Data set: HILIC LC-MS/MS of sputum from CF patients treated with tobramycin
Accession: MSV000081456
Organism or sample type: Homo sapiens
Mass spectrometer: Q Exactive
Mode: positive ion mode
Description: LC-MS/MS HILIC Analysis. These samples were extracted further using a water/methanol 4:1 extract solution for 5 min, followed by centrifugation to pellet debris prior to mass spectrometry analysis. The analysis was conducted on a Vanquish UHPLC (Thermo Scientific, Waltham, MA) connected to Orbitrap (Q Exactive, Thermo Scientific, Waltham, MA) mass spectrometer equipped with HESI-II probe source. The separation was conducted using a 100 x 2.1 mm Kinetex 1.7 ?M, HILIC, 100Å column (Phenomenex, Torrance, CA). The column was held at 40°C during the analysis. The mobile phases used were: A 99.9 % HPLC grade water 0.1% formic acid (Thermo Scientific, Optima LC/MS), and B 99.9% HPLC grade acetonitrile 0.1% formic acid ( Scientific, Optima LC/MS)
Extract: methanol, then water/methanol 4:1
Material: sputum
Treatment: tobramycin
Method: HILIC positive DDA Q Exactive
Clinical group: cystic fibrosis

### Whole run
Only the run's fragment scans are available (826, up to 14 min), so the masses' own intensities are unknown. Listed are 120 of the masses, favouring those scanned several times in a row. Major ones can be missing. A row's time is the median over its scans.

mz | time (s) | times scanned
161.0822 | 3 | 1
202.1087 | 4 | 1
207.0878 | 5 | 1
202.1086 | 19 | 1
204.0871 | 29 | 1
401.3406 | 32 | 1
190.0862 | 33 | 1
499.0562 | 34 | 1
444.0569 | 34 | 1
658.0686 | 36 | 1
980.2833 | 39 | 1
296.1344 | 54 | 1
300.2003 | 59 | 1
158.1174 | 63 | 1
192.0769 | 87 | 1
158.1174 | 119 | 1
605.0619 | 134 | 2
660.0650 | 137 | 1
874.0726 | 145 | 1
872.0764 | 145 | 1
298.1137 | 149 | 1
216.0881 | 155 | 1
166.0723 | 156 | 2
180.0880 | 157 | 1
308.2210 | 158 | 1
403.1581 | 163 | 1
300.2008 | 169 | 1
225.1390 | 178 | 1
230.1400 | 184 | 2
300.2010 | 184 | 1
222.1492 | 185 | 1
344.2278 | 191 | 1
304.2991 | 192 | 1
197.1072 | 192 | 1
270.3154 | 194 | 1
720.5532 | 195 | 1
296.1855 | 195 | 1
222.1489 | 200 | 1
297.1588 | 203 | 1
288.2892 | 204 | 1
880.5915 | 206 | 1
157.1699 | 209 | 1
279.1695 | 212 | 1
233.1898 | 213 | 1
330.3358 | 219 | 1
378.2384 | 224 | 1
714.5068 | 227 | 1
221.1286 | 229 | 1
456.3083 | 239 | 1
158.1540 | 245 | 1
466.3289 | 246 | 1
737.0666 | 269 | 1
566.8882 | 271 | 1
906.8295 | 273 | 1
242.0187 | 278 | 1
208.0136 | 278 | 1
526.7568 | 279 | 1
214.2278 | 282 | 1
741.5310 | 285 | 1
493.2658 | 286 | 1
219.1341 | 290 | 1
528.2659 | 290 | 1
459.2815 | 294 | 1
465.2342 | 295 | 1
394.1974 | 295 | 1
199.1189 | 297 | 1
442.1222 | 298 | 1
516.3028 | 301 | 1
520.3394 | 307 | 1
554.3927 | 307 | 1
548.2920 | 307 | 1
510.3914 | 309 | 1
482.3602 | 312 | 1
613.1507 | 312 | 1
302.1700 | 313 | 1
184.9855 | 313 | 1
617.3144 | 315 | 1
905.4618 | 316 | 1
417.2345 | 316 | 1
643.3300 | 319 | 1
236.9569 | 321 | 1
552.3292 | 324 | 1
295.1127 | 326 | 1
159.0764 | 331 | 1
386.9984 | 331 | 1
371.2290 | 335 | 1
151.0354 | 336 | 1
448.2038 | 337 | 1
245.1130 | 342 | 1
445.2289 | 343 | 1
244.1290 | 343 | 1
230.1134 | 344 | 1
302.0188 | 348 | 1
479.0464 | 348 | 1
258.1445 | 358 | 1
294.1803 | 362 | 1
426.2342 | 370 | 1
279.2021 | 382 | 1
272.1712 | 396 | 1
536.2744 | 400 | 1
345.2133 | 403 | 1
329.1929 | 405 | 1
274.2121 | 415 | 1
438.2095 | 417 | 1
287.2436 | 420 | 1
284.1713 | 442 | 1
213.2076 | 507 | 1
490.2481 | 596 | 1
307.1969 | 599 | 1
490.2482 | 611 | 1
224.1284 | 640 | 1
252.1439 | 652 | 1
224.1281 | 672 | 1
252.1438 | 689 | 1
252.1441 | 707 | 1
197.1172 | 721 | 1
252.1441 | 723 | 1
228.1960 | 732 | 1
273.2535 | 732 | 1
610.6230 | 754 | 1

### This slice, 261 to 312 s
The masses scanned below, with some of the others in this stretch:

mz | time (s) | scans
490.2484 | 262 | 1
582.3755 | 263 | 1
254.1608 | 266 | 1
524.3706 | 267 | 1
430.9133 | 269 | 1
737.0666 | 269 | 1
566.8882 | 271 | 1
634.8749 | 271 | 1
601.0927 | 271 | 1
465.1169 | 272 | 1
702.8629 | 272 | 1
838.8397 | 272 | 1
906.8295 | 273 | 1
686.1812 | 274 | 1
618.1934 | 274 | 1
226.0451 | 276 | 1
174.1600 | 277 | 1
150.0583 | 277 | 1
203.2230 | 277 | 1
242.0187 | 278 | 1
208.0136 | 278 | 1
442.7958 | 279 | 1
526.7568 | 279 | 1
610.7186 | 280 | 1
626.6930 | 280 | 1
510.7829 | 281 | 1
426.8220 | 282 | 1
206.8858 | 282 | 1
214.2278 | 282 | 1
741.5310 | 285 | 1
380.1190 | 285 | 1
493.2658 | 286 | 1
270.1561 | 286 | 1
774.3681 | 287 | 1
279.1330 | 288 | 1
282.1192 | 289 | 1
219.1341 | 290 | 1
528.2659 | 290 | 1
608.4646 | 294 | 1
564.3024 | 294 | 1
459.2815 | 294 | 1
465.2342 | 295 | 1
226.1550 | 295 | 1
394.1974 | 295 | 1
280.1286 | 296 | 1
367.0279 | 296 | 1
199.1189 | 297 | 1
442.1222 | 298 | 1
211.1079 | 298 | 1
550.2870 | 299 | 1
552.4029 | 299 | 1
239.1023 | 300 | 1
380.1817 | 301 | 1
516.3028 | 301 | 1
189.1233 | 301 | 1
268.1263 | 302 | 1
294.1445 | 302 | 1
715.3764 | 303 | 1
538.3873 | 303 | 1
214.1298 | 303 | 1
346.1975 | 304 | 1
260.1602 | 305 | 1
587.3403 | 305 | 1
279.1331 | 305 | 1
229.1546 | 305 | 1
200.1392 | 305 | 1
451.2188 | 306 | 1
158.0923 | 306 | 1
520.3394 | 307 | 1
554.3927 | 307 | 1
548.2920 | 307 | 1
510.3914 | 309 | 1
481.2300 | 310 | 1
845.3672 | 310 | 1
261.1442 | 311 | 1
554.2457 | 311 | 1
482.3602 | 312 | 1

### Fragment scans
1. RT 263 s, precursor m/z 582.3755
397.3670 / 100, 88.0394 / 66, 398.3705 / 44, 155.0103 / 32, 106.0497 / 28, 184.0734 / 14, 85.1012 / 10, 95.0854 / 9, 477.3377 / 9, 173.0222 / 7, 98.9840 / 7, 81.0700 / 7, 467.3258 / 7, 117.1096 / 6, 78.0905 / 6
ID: A weak lead: LPS 22:0, C28H56NO9P, [M+H]+. Estimated probability 0.54.
Annotated peaks:
- 397.3670: C25H49O3+
- 184.0734: C5H15NO4P+
- 155.0103: C3H8O5P+
- 106.0497: C3H8NO3+
- 98.9840: H4O4P+
- 95.0854: C7H11+
- 88.0394: C3H6NO2+
- 85.1012: C6H13+
- 81.0700: C6H9+

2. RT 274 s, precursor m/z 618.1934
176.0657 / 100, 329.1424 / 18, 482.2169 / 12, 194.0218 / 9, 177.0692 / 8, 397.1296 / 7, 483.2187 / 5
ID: Candidate ion formulas, none certain: C29H36N3O8S2+, score 0.14. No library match.

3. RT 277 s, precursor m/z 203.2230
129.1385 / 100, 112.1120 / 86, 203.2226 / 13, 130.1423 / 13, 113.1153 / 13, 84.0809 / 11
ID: Spermine, NCCCNCCCCNCCCN or a close isomer (C10H26N4, [M+H]+).

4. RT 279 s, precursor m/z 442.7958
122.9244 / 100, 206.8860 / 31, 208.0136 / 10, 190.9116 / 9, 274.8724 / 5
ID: Reads as inorganic or metal-containing ion. Estimated probability 0.80.

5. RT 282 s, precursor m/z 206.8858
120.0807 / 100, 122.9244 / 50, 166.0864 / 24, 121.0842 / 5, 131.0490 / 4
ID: No formula scored well. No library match.

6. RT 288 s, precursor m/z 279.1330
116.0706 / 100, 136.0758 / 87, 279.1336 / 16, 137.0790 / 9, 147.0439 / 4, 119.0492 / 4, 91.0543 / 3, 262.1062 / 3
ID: Putatively tyrosyl-proline (C14H18N2O4, [M+H]+): NC(Cc1ccc(O)cc1)C(=O)N1CCCC1C(=O)O.
Annotated peaks:
- 279.1336: precursor
- 147.0439: C9H7O2+
- 136.0758: C8H10NO+ tyrosine immonium
- 119.0492: C8H7O+
- 116.0706: C5H10NO2+
- 91.0543: C7H7+ benzyl/tropylium

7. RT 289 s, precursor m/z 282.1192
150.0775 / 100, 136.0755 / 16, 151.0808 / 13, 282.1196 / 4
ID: Composition C11H16N5O4+; not identified further. Estimated probability 0.93. Class: Purine nucleosides.
Annotated peaks:
- 282.1196: precursor
- 150.0775: C6H8N5+
- 136.0755: C8H10NO+

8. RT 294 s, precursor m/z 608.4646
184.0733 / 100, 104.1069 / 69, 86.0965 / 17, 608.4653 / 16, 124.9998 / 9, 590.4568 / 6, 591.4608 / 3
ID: [M+H]+ of LPC 24:0, C32H66NO7P (rule-based lipid annotation).
Annotated peaks:
- 608.4653: precursor
- 184.0733: C5H15NO4P+
- 124.9998: C2H6O4P+
- 104.1069: C5H14NO+
- 86.0965: C5H12N+

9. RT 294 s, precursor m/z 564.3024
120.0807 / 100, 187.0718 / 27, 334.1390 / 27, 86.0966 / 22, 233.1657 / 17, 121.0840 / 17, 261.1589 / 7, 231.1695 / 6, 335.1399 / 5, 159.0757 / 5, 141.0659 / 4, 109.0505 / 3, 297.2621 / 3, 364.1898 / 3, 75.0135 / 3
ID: Likely formula C27H41N5O8 ([M+H]+, ion C27H42N5O8+). Estimated probability 0.99.
Annotated peaks:
- 334.1390: C16H20N3O5+
- 261.1589: C15H21N2O2+
- 233.1657: C14H21N2O+
- 231.1695: C11H23N2O3+
- 187.0718: C7H11N2O4+
- 159.0757: C6H11N2O3+
- 120.0807: C8H10N+
- 86.0966: C5H12N+

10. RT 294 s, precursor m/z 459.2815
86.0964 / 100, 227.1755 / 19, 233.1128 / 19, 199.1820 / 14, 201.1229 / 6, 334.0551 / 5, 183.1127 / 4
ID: Likely formula C21H38N4O7 ([M+H]+, ion C21H39N4O7+). Estimated probability 0.91.
Annotated peaks:
- 233.1128: C9H17N2O5+
- 227.1755: C12H23N2O2+
- 201.1229: C9H17N2O3+
- 183.1127: C9H15N2O2+
- 86.0964: C5H12N+

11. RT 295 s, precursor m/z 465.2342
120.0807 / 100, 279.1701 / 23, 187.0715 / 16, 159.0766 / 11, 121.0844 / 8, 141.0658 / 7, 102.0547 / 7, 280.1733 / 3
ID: Likely formula C22H32N4O7 ([M+H]+, ion C22H33N4O7+). Estimated probability 0.99. Class: Polypeptides.
Annotated peaks:
- 279.1701: C15H23N2O3+
- 187.0715: C7H11N2O4+
- 159.0766: C6H11N2O3+
- 141.0658: C6H9N2O2+
- 120.0807: C8H10N+
- 102.0547: C4H8NO2+

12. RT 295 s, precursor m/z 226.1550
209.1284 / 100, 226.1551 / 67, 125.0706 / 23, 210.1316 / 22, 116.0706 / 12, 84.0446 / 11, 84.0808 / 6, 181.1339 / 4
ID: Composition C11H20N3O2+; not identified further. Estimated probability 0.95.
Annotated peaks:
- 226.1551: precursor
- 209.1284: C11H17N2O2+
- 181.1339: C10H17N2O+
- 125.0706: C6H9N2O+
- 116.0706: C5H10NO2+
- 84.0808: C5H10N+
- 84.0446: C4H6NO+

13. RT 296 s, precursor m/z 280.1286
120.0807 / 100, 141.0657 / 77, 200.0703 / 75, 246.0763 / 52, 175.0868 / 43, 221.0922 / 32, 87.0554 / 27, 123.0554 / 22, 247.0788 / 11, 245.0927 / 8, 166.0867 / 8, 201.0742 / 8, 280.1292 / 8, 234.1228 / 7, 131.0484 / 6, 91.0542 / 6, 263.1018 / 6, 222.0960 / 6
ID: Level 3: C13H17N3O4 | [M+H]+ | asparaginyl-phenylalanine or isomer | NC(=O)CC(N)C(=O)NC(Cc1ccccc1)C(=O)O.
Annotated peaks:
- 280.1292: precursor
- 263.1018: C13H15N2O4+
- 245.0927: C13H13N2O3+
- 234.1228: C12H16N3O2+
- 221.0922: C11H13N2O3+
- 200.0703: C12H10NO2+
- 175.0868: C10H11N2O+
- 166.0867: C9H12NO2+
- 131.0484: C9H7O+
- 120.0807: C8H10N+
- 91.0542: C7H7+
- 87.0554: C3H7N2O+

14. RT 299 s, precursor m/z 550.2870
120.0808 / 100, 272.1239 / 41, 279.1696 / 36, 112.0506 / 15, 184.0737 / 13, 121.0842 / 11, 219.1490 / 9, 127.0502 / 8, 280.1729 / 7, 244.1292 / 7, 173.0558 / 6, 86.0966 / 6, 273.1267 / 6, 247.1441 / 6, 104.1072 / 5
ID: Composition C26H40N5O8+; not identified further. Estimated probability 1.00.
Annotated peaks:
- 279.1696: C15H23N2O3+
- 272.1239: C11H18N3O5+
- 247.1441: C14H19N2O2+
- 244.1292: C10H18N3O4+
- 219.1490: C13H19N2O+
- 173.0558: C6H9N2O4+
- 127.0502: C5H7N2O2+
- 120.0808: C8H10N+
- 112.0506: C4H6N3O+
- 104.1072: C5H14NO+
- 86.0966: C5H12N+

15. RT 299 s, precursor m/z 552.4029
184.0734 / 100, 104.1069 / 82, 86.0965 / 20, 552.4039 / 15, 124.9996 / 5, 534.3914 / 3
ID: lysophosphatidylcholine; LPC 20:0; C28H58NO7P; [M+H]+.
Annotated peaks:
- 552.4039: precursor
- 184.0734: C5H15NO4P+
- 124.9996: C2H6O4P+
- 104.1069: C5H14NO+
- 86.0965: C5H12N+

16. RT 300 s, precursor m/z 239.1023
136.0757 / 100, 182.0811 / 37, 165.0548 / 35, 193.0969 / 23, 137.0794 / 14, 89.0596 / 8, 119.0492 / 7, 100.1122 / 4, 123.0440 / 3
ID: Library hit: Gly-Tyr; C11H14N2O4; [M+H]+; NCC(=O)NC(Cc1ccc(O)cc1)C(=O)O.
Annotated peaks:
- 193.0969: C10H13N2O2+
- 182.0811: C9H12NO3+
- 165.0548: C9H9O3+
- 136.0757: C8H10NO+ tyrosine immonium
- 123.0440: C7H7O2+
- 119.0492: C8H7O+

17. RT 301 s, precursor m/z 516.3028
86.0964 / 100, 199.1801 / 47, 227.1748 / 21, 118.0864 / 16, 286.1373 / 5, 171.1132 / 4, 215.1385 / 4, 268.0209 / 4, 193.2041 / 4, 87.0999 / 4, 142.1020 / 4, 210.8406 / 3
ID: Likely formula C23H41N5O8 ([M+H]+, ion C23H42N5O8+). Estimated probability 0.97. Class: Polypeptides.
Annotated peaks:
- 227.1748: C12H23N2O2+
- 215.1385: C10H19N2O3+
- 199.1801: C11H23N2O+
- 171.1132: C8H15N2O2+
- 118.0864: C5H12NO2+
- 86.0964: C5H12N+

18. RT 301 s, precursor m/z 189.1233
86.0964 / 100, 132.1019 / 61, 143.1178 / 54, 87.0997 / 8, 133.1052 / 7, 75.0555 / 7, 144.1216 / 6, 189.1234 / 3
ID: Composition C8H17N2O3+; not identified further. Estimated probability 1.00. Class: Carboxylic acids and derivatives.
Annotated peaks:
- 189.1234: precursor
- 143.1178: C7H15N2O+
- 132.1019: C6H14NO2+
- 86.0964: C5H12N+
- 75.0555: C2H7N2O+

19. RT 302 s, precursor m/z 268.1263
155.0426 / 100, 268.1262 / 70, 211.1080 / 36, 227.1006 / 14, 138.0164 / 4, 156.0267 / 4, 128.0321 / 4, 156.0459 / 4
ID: Likely formula C10H19N3O4 ([M+Na]+, ion C10H19N3NaO4+). This ion alone may not settle the call. Estimated probability 0.93.
Annotated peaks:
- 268.1262: precursor
- 227.1006: C8H16N2NaO4+
- 211.1080: C10H15N2O3+
- 155.0426: C4H8N2NaO3+
- 138.0164: C4H5NNaO3+

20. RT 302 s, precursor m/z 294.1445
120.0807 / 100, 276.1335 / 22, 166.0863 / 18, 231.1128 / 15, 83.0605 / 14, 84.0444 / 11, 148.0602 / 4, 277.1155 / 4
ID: [M+H]+ of C14H19N3O4; a weak lead is Gln-Phe, NC(=O)CCC(N)C(=O)NC(Cc1ccccc1)C(=O)O or something close to it. Estimated probability 0.68. Class: Carboxylic acids and derivatives.
Annotated peaks:
- 276.1335: C14H18N3O3+
- 231.1128: C13H15N2O2+
- 166.0863: C9H12NO2+
- 148.0602: C5H10NO4+
- 120.0807: C8H10N+
- 84.0444: C4H6NO+
- 83.0605: C4H7N2+

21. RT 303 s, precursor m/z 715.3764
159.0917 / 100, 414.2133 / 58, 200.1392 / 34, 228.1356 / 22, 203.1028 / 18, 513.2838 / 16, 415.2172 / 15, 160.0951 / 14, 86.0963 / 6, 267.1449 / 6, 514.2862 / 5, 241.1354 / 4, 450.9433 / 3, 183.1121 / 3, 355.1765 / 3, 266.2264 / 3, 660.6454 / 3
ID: Likely formula C34H50N8O9 ([M+H]+, ion C34H51N8O9+). Estimated probability 0.91.
Annotated peaks:
- 267.1449: C12H19N4O3+
- 203.1028: C8H15N2O4+
- 200.1392: C9H18N3O2+
- 159.0917: C10H11N2+
- 86.0963: C5H12N+

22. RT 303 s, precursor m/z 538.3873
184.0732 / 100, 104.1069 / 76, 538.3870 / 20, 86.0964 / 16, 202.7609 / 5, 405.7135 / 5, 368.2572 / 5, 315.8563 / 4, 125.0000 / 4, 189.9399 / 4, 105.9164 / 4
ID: Level 3: LPC 19:0 | C27H56NO7P | [M+H]+.
Annotated peaks:
- 538.3870: precursor
- 368.2572: C17H39NO5P+
- 184.0732: C5H15NO4P+
- 125.0000: C2H6O4P+
- 104.1069: C5H14NO+
- 86.0964: C5H12N+

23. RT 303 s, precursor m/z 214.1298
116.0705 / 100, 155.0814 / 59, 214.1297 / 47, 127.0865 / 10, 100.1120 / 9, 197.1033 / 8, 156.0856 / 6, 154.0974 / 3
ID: Likely formula C8H15N5O2 ([M+H]+, ion C8H16N5O2+). Estimated probability 0.98.
Chance of each structure for C8H15N5O2 [M+H]+:
- 2-[3-[(2S)-3,6-dioxopiperazin-2-yl]propyl]guanidine, NC(N)=NCCCC1NC(=O)CNC1=O (45%)
- not listed (55%)
Annotated peaks:
- 214.1297: precursor
- 197.1033: C8H13N4O2+
- 155.0814: C7H11N2O2+
- 127.0865: C6H11N2O+
- 116.0705: C5H10NO2+
- 100.1120: C6H14N+

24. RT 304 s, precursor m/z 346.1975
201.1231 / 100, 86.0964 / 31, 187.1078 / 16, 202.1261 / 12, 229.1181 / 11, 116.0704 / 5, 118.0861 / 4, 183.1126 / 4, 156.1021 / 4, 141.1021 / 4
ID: Likely formula C15H27N3O6 ([M+H]+, ion C15H28N3O6+). Estimated probability 0.96.
Chance of each structure for C15H27N3O6 [M+H]+:
- Leu-Asp-Val, CC(C)CC(N)C(=O)NC(CC(=O)O)C(=O)NC(C(=O)O)C(C)C (14%)
- Asp-Leu-Val, CC(C)CC(NC(=O)C(N)CC(=O)O)C(=O)NC(C(=O)O)C(C)C (13%)
- Asp-Ile-Val, CCC(C)C(NC(=O)C(N)CC(=O)O)C(=O)NC(C(=O)O)C(C)C (8%)
- Ile-Asp-Val, CCC(C)C(N)C(=O)NC(CC(=O)O)C(=O)NC(C(=O)O)C(C)C (5%)
- not listed (60%)
Annotated peaks:
- 229.1181: C10H17N2O4+
- 201.1231: C9H17N2O3+
- 187.1078: C8H15N2O3+
- 183.1126: C9H15N2O2+
- 156.1021: C8H14NO2+
- 118.0861: C5H12NO2+
- 116.0704: C5H10NO2+
- 86.0964: C5H12N+

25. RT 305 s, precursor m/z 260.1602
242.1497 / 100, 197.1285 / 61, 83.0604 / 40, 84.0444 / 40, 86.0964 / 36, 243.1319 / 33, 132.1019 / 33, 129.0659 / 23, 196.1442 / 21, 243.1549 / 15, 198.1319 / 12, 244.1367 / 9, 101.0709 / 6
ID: Likely formula C11H21N3O4 ([M+H]+, ion C11H22N3O4+). Estimated probability 1.00. Class: Carboxylic acids and derivatives.
Chance of each structure for C11H21N3O4 [M+H]+:
- Gln-Ile, CCC(C)C(NC(=O)C(N)CCC(N)=O)C(=O)O (10%)
- Gln-Leu, CC(C)CC(NC(=O)C(N)CCC(N)=O)C(=O)O (6%)
- not listed (84%)
Annotated peaks:
- 242.1497: C11H20N3O3+
- 197.1285: C10H17N2O2+
- 196.1442: C10H18N3O+
- 132.1019: C6H14NO2+
- 129.0659: C5H9N2O2+
- 101.0709: C4H9N2O+
- 86.0964: C5H12N+
- 84.0444: C4H6NO+
- 83.0604: C4H7N2+

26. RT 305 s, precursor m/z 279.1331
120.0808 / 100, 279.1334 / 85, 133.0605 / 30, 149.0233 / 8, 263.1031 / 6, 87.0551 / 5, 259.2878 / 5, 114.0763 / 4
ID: Ion formula probably C14H19N2O4+. A better scan would help confirm this. Estimated probability 0.75.
Annotated peaks:
- 279.1334: precursor
- 263.1031: C13H15N2O4+
- 149.0233: C8H5O3+
- 133.0605: C4H9N2O3+
- 120.0808: C8H10N+
- 87.0551: C3H7N2O+

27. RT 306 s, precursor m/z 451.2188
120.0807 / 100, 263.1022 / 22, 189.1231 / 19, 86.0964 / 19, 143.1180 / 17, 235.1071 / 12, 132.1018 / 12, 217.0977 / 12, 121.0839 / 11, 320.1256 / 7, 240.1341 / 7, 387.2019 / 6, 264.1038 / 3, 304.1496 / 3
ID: Likely formula C21H30N4O7 ([M+H]+, ion C21H31N4O7+). Estimated probability 0.98.
Annotated peaks:
- 387.2019: C20H27N4O4+
- 263.1022: C13H15N2O4+
- 240.1341: C11H18N3O3+
- 235.1071: C12H15N2O3+
- 217.0977: C12H13N2O2+
- 189.1231: C8H17N2O3+
- 143.1180: C7H15N2O+
- 132.1018: C6H14NO2+
- 120.0807: C8H10N+
- 86.0964: C5H12N+

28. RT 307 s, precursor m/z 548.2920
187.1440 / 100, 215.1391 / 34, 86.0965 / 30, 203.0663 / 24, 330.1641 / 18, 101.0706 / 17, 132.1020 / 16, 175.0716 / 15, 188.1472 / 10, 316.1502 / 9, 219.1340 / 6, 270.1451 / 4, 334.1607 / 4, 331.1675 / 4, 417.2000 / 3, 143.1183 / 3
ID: Likely formula C23H41N5O10 ([M+H]+, ion C23H42N5O10+). Estimated probability 1.00. Class: Carboxylic acids and derivatives.
Annotated peaks:
- 334.1607: C13H24N3O7+
- 316.1502: C13H22N3O6+
- 270.1451: C12H20N3O4+
- 219.1340: C9H19N2O4+
- 215.1391: C10H19N2O3+
- 203.0663: C7H11N2O5+
- 187.1440: C9H19N2O2+
- 175.0716: C6H11N2O4+
- 132.1020: C6H14NO2+
- 101.0706: C4H9N2O+
- 86.0965: C5H12N+

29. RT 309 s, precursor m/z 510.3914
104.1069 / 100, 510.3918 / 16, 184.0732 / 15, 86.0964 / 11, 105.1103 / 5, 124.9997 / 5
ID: Lipid LPC O-18:0 (C26H56NO6P, [M+H]+), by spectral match. Class: ether lysophosphatidylcholine.
Annotated peaks:
- 510.3918: precursor
- 184.0732: C5H15NO4P+
- 124.9997: C2H6O4P+
- 104.1069: C5H14NO+
- 86.0964: C5H12N+

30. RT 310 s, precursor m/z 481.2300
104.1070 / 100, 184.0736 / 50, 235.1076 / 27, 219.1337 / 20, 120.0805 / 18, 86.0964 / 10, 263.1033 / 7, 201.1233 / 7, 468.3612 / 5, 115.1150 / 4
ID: Fragments with one fitting formula: 120.0805 C8H10N+, 104.1070 C5H14NO+, 86.0964 C5H12N+. Often a marker: 120.0805 (phenylalanine immonium), 104.1070 (choline); isomers are possible. No formula scored well. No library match.

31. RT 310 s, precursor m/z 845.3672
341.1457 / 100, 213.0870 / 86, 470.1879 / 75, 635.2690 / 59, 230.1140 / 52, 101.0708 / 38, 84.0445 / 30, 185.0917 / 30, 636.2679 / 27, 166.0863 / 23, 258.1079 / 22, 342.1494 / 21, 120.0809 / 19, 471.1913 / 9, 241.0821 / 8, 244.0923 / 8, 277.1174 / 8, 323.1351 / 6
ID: Fragments with one fitting formula: 166.0863 C9H12NO2+, 120.0809 C8H10N+, 101.0708 C4H9N2O+, 84.0445 C4H6NO+. Often a marker: 120.0809 (phenylalanine immonium), 84.0445 (glutamate or glutamine fragment); isomers are possible. No formula scored well. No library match.

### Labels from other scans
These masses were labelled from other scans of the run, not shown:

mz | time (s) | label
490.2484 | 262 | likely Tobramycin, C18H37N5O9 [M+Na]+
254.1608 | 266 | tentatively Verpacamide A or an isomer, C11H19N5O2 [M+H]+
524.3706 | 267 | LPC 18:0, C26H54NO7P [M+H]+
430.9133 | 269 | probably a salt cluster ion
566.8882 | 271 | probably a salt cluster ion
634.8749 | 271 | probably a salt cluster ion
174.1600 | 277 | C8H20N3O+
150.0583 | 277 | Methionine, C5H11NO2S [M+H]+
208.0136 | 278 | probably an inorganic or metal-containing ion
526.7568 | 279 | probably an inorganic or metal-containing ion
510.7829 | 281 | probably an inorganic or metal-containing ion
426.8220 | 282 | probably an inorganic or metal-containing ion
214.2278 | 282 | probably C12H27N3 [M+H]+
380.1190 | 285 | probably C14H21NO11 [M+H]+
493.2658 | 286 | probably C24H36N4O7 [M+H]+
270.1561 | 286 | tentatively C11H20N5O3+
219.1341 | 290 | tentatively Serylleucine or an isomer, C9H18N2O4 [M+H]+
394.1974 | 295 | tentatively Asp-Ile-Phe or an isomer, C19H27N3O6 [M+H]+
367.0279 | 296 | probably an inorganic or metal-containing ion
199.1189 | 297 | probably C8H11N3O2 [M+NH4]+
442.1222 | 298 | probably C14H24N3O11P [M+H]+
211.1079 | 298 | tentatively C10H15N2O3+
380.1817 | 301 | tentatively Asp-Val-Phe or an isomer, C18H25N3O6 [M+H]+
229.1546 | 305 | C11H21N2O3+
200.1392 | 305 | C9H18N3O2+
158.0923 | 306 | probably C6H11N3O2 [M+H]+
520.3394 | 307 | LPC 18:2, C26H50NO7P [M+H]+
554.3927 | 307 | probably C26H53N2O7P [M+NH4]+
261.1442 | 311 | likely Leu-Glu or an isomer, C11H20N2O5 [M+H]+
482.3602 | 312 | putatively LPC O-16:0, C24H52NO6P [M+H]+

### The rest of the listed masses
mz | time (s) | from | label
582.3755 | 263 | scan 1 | tentatively LPS 22:0, C28H56NO9P [M+H]+
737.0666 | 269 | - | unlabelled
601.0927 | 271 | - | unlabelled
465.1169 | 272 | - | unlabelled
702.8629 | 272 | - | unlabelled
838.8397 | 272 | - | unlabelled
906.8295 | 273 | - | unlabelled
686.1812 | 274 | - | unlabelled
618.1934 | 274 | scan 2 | unlabelled
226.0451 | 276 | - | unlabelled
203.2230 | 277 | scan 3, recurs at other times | likely Spermine or an isomer, C10H26N4 [M+H]+ (perhaps background, or a peak's tail)
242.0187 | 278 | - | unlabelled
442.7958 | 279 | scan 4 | probably an inorganic or metal-containing ion
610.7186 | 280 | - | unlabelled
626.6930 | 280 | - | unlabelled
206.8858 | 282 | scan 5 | unlabelled
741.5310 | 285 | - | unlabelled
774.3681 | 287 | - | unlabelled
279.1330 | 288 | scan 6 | putatively tyrosyl-proline, C14H18N2O4 [M+H]+
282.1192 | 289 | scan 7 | C11H16N5O4+
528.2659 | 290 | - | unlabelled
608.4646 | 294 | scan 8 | LPC 24:0, C32H66NO7P [M+H]+
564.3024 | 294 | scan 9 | probably C27H41N5O8 [M+H]+
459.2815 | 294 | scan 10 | probably C21H38N4O7 [M+H]+
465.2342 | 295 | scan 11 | probably C22H32N4O7 [M+H]+
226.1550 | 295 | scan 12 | C11H20N3O2+
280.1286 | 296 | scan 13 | tentatively asparaginyl-phenylalanine or an isomer, C13H17N3O4 [M+H]+
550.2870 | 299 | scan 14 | C26H40N5O8+
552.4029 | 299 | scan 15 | LPC 20:0, C28H58NO7P [M+H]+
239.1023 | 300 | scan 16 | putatively Gly-Tyr, C11H14N2O4 [M+H]+
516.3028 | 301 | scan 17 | probably C23H41N5O8 [M+H]+
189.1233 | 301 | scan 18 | C8H17N2O3+
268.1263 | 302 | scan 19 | probably C10H19N3O4 [M+Na]+
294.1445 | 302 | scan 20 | tentatively Gln-Phe or an isomer, C14H19N3O4 [M+H]+
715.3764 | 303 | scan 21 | probably C34H50N8O9 [M+H]+
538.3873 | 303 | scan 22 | LPC 19:0, C27H56NO7P [M+H]+
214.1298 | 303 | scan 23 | probably C8H15N5O2 [M+H]+
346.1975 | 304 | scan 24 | probably C15H27N3O6 [M+H]+
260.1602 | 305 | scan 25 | probably C11H21N3O4 [M+H]+
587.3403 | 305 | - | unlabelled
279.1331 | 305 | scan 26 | tentatively C14H19N2O4+
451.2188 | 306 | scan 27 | probably C21H30N4O7 [M+H]+
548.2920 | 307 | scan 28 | probably C23H41N5O10 [M+H]+
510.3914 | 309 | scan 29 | putatively LPC O-18:0, C26H56NO6P [M+H]+
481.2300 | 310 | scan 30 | unlabelled
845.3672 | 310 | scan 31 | unlabelled
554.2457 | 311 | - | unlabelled